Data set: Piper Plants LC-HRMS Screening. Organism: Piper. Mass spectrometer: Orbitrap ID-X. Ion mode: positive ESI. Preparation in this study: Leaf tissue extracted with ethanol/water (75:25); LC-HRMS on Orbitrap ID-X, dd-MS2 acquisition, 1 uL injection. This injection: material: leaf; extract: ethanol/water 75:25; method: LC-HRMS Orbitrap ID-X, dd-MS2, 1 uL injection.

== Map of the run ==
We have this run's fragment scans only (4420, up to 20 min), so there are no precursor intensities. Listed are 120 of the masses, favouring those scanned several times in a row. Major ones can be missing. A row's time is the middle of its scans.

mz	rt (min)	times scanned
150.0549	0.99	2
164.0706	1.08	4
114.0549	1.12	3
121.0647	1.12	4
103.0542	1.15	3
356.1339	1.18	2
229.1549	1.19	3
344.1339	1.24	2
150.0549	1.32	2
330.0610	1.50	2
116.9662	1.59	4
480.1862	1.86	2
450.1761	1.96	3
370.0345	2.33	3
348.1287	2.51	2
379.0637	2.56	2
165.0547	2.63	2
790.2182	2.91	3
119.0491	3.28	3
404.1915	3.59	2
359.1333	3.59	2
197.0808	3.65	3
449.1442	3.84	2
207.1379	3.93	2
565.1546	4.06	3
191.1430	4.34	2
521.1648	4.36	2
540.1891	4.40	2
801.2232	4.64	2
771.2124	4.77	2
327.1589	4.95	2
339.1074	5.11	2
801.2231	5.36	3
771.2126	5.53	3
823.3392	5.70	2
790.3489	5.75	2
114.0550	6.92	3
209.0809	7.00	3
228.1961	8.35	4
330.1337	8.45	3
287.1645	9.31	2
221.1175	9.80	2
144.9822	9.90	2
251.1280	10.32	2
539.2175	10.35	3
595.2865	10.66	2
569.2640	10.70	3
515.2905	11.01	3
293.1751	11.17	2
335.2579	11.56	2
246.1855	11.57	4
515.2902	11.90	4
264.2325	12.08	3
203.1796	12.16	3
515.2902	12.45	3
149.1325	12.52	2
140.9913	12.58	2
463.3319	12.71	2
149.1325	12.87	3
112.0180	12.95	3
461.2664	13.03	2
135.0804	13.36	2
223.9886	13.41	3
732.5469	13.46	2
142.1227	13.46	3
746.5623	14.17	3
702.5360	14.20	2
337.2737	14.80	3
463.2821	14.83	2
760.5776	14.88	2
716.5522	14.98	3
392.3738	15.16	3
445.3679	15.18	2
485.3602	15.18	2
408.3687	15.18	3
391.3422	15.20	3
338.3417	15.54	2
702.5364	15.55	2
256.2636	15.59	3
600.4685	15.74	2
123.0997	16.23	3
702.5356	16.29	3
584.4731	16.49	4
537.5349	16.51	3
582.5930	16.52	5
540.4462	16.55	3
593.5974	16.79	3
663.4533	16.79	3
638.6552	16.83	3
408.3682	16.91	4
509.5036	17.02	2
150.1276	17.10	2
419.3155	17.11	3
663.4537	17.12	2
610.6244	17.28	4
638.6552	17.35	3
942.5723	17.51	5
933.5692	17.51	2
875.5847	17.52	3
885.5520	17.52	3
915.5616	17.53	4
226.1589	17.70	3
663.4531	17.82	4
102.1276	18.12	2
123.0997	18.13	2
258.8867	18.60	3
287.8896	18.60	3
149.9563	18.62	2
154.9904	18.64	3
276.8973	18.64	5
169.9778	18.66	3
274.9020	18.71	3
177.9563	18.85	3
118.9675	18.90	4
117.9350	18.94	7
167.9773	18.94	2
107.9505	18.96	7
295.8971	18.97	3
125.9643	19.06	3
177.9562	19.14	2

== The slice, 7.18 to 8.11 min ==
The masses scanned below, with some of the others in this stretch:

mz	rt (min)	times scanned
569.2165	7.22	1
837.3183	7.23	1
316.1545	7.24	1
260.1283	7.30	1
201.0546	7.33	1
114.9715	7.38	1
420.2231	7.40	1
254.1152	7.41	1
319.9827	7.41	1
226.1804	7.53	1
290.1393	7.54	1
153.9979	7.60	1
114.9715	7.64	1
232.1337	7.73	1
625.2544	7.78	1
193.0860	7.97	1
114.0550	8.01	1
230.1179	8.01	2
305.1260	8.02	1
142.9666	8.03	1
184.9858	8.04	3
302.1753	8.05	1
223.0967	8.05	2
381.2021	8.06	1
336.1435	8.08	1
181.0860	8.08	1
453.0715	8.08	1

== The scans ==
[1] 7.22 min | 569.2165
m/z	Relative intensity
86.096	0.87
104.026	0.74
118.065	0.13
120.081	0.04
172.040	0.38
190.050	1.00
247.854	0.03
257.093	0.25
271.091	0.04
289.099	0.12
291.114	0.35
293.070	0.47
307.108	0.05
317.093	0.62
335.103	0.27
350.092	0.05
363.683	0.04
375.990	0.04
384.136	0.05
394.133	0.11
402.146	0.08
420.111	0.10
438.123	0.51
Fragments with one fitting formula: 118.065 C8H8N+, 86.096 C5H12N+.

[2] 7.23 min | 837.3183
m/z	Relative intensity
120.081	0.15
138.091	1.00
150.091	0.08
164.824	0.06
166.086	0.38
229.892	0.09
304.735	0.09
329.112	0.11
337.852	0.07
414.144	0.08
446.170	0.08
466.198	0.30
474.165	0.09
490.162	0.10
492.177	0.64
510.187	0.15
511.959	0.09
Fragments with one fitting formula: 166.086 C9H12NO2+, 150.091 C9H12NO+, 138.091 C8H12NO+, 120.081 C8H10N+.

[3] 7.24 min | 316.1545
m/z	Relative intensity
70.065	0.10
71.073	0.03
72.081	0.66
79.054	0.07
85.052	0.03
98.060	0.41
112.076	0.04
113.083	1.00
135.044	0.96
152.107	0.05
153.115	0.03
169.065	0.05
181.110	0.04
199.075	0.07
Ion formula C18H22NO4+; adduct and structure open. Estimated probability 0.99.
Peaks:
199.075 C13H11O2+
169.065 C12H9O+
152.107 C9H14NO+
135.044 C8H7O2+
98.060 C5H8NO+
79.054 C6H7+
72.081 C4H10N+
70.065 C4H8N+

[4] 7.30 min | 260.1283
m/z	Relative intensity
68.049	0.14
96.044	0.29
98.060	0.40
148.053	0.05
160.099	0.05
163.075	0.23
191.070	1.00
C15H18NO3+; most likely C15H17NO3 as [M+H]+. No structure assigned. Estimated probability 0.96. Likely class: Cinnamic acids and derivatives.
Peaks:
191.070 C11H11O3+ loss of C4H7N
163.075 C10H11O2+ loss of C5H7NO
98.060 C5H8NO+
96.044 C5H6NO+
68.049 C4H6N+
Candidates for C15H17NO3 [M+H]+, with the chance of each:
COc1ccc(C=CC(=O)N2CC=CC2)cc1OC (in silico) (0.12)
something else (0.88)

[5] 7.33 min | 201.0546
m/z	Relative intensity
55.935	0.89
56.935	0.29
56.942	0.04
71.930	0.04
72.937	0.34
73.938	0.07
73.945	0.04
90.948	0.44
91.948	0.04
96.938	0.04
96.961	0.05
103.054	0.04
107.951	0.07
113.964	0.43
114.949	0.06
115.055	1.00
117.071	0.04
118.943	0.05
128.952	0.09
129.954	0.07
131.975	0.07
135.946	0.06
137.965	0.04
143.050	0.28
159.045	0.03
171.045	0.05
Tentatively Piperic Acid, O=C(O)C=CC=Cc1ccc2c(c1)OCO2 (C12H10O4, [M+H-H2O]+). Much of the strong signal is not assigned to this ion.

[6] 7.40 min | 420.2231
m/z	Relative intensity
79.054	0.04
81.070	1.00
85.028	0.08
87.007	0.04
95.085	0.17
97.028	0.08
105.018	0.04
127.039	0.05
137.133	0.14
C19H34NO9+; most likely C19H30O9 as [M+NH4]+. No structure assigned. Estimated probability 0.98.
Peaks:
137.133 C10H17+
127.039 C6H7O3+
97.028 C5H5O2+
95.085 C7H11+
85.028 C4H5O2+
81.070 C6H9+
Candidates for C19H30O9 [M+NH4]+, with the chance of each:
C=CC(C)(CCC=C(C)C)OC1OC(COC(=O)CC(=O)O)C(O)C(O)C1O (0.44)
CC(C)=CCCC(C)=CCOC1OC(COC(=O)CC(=O)O)C(O)C(O)C1O (0.33)
something else (0.23)

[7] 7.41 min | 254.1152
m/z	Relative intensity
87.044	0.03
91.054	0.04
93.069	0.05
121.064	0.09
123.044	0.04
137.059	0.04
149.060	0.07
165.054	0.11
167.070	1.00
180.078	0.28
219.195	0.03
Tentatively Piperlotine A, COc1ccc(C=CC(=O)N2CCCC2)cc1 (C14H17NO2, [M+Na]+). This ion alone may not settle the call. Estimated probability 0.55.
Peaks:
180.078 C11H11NNa+ loss of C3H6O2
167.070 C10H10NNa+•
165.054 C10H8NNa+•
149.060 C9H9O2+
137.059 C8H9O2+
121.064 C8H9O+
93.069 C7H9+
91.054 C7H7+

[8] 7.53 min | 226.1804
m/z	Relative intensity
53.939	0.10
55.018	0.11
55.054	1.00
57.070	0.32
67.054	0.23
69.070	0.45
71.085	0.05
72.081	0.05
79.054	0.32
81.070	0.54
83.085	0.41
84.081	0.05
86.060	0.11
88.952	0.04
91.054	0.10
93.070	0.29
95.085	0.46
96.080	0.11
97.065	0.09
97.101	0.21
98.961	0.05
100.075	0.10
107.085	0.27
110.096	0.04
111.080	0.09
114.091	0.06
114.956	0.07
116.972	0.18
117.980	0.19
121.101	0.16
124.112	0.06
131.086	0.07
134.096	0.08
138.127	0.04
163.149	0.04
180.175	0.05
Ion formula C13H24NO2+; adduct and structure open. Estimated probability 1.00.
Peaks:
180.175 C12H22N+ loss of CH2O2
163.149 C12H19+ loss of CH5NO2
138.127 C9H16N+ loss of C4H8O2
131.086 C10H11+
124.112 C8H14N+
121.101 C9H13+
114.091 C6H12NO+
111.080 C7H11O+
110.096 C7H12N+
107.085 C8H11+
100.075 C5H10NO+
97.101 C7H13+
97.065 C6H9O+
96.080 C6H10N+
95.085 C7H11+
93.070 C7H9+
91.054 C7H7+
86.060 C4H8NO+
84.081 C5H10N+
83.085 C6H11+
81.070 C6H9+
79.054 C6H7+
72.081 C4H10N+
71.085 C5H11+
69.070 C5H9+
67.054 C5H7+
57.070 C4H9+
55.054 C4H7+
55.018 C3H3O+

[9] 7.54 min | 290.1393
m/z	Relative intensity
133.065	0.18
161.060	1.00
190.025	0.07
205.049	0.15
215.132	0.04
Ion formula C16H20NO4+; adduct and structure open. Estimated probability 0.96.
Peaks:
205.049 C11H9O4+ loss of C5H11N
161.060 C10H9O2+
133.065 C9H9O+

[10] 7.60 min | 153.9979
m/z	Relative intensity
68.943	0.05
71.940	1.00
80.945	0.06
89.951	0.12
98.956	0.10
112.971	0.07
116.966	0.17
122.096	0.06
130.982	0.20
Likely inorganic or metal-containing ion. Estimated probability 0.80.

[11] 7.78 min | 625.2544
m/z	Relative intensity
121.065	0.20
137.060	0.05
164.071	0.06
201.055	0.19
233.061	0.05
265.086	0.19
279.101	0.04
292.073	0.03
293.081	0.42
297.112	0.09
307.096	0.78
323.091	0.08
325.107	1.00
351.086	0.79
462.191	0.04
Likely Grossamide or its isomer, COc1cc(C2Oc3c(OC)cc(C=CC(=O)NCCc4ccc(O)cc4)cc3C2C(=O)NCCc2ccc(O)cc2)ccc1O or a close isomer (C36H36N2O8, [M+H]+). Estimated probability 0.84.
Peaks:
351.086 C20H15O6+
325.107 C19H17O5+
323.091 C19H15O5+
307.096 C19H15O4+
297.112 C18H17O4+
293.081 C18H13O4+
279.101 C18H15O3+
265.086 C17H13O3+
201.055 C12H9O3+
164.071 C9H10NO2+
137.060 C8H9O2+
121.065 C8H9O+
Candidates for C36H36N2O8 [M+H]+, with the chance of each:
Grossamide or its isomer, COc1cc(C2Oc3c(OC)cc(C=CC(=O)NCCc4ccc(O)cc4)cc3C2C(=O)NCCc2ccc(O)cc2)ccc1O (0.36)
COc1cc(C=C(C(=O)NCCc2ccc(O)cc2)C(=Cc2ccc(O)c(OC)c2)C(=O)NCCc2ccc(O)cc2)ccc1O (0.05)
COc1cc(O)cc(C2Oc3c(OC)cc(C=CC(=O)NCCc4ccc(O)cc4)cc3C2C(=O)NCCc2ccc(O)cc2)c1 (0.03)
something else (0.56)

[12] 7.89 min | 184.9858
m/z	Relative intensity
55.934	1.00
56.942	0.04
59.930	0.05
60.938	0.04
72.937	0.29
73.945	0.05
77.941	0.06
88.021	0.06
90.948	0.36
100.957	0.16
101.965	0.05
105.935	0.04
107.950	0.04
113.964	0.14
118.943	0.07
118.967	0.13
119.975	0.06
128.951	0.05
Likely inorganic or metal-containing ion. Estimated probability 0.80.

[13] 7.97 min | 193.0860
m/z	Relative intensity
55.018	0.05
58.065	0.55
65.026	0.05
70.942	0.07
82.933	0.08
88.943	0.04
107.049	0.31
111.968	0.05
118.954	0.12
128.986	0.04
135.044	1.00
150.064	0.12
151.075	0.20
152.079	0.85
Ion formula probably C11H13O3+. Much of the strong signal is not assigned to this ion.

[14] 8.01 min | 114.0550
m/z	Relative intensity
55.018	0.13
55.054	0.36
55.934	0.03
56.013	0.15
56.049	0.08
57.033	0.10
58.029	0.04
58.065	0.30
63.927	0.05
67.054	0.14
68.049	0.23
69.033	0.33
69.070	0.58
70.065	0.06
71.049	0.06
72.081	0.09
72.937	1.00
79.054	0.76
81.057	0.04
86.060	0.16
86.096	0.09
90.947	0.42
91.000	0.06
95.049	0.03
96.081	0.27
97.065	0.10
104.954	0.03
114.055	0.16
Ion formula probably C5H8NO2+.

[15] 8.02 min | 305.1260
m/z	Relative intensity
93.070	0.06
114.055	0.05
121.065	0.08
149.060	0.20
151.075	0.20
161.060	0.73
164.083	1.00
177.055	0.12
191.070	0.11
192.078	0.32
Fragments with one fitting formula: 151.075 C9H11O2+, 121.065 C8H9O+, 93.070 C7H9+. Tentative formulas, best first: C12H22N2O5P+, score 0.36.

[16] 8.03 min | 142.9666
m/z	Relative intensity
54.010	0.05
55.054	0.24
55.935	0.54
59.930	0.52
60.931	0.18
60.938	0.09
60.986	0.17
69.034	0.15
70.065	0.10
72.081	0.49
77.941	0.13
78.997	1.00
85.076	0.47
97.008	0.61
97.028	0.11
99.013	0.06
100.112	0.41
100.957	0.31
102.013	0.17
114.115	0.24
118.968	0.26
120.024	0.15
No confident match or formula.

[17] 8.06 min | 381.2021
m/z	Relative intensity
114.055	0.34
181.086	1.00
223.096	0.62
C19H29N2O6+; most likely C19H28N2O6 as [M+H]+. No structure assigned. Estimated probability 0.80.
Peaks:
223.096 C12H15O4+
181.086 C10H13O3+
114.055 C5H8NO2+
Candidates for C19H28N2O6 [M+H]+, with the chance of each:
CCOC(=O)N1CCN(C(=O)CCc2cc(OC)c(OC)c(OC)c2)CC1 (0.08)
COc1cc(CCC(=O)N(C)CC(=O)N2CCOCC2)cc(OC)c1OC (in silico) (0.04)
something else (0.88)

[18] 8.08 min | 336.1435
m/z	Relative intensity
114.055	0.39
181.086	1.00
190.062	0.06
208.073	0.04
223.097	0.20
C17H22NO6+; most likely C17H21NO6 as [M+H]+. No structure assigned. Estimated probability 0.82.
Peaks:
223.097 C12H15O4+
181.086 C10H13O3+
114.055 C5H8NO2+
Candidates for C17H21NO6 [M+H]+, with the chance of each:
COc1cc(CCC(=O)N2CCC3OC3C2=O)cc(OC)c1OC (0.20)
something else (0.80)

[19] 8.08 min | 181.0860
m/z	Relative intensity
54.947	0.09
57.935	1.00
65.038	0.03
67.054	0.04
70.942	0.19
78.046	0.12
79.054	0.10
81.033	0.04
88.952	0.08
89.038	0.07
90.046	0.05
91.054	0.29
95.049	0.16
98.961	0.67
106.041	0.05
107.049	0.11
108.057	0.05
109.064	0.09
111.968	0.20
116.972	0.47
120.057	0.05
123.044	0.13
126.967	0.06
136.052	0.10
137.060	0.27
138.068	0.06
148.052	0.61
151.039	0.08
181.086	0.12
Ion formula C10H13O3+; adduct and structure open. May be an in-source fragment. Much of the strong signal is not assigned to this ion.

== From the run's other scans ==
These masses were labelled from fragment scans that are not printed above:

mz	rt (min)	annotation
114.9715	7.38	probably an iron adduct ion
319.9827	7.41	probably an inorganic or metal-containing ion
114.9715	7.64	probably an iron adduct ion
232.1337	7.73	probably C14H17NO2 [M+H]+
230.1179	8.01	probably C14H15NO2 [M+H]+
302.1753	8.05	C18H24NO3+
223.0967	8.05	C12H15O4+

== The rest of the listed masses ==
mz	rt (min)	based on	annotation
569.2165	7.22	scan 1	unknown
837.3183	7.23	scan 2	unknown
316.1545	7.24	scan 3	C18H22NO4+
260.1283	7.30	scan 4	probably C15H17NO3 [M+H]+
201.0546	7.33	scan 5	tentatively Piperic Acid, C12H10O4 [M+H-H2O]+ (the spectrum may be mixed)
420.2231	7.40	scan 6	probably C19H30O9 [M+NH4]+
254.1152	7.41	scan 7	tentatively Piperlotine A, C14H17NO2 [M+Na]+
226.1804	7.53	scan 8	C13H24NO2+
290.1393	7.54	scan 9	C16H20NO4+
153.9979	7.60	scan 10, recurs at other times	probably an inorganic or metal-containing ion (perhaps background, or a peak's tail)
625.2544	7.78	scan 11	likely Grossamide or its isomer, C36H36N2O8 [M+H]+
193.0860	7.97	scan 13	tentatively C11H13O3+ (the spectrum may be mixed)
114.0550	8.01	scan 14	tentatively C5H8NO2+
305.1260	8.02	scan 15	unknown
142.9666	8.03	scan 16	unknown
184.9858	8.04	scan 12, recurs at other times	probably an inorganic or metal-containing ion (perhaps background, or a peak's tail)
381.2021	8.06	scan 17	probably C19H28N2O6 [M+H]+
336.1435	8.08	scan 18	probably C17H21NO6 [M+H]+
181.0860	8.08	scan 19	probably C10H13O3+ (the spectrum may be mixed)
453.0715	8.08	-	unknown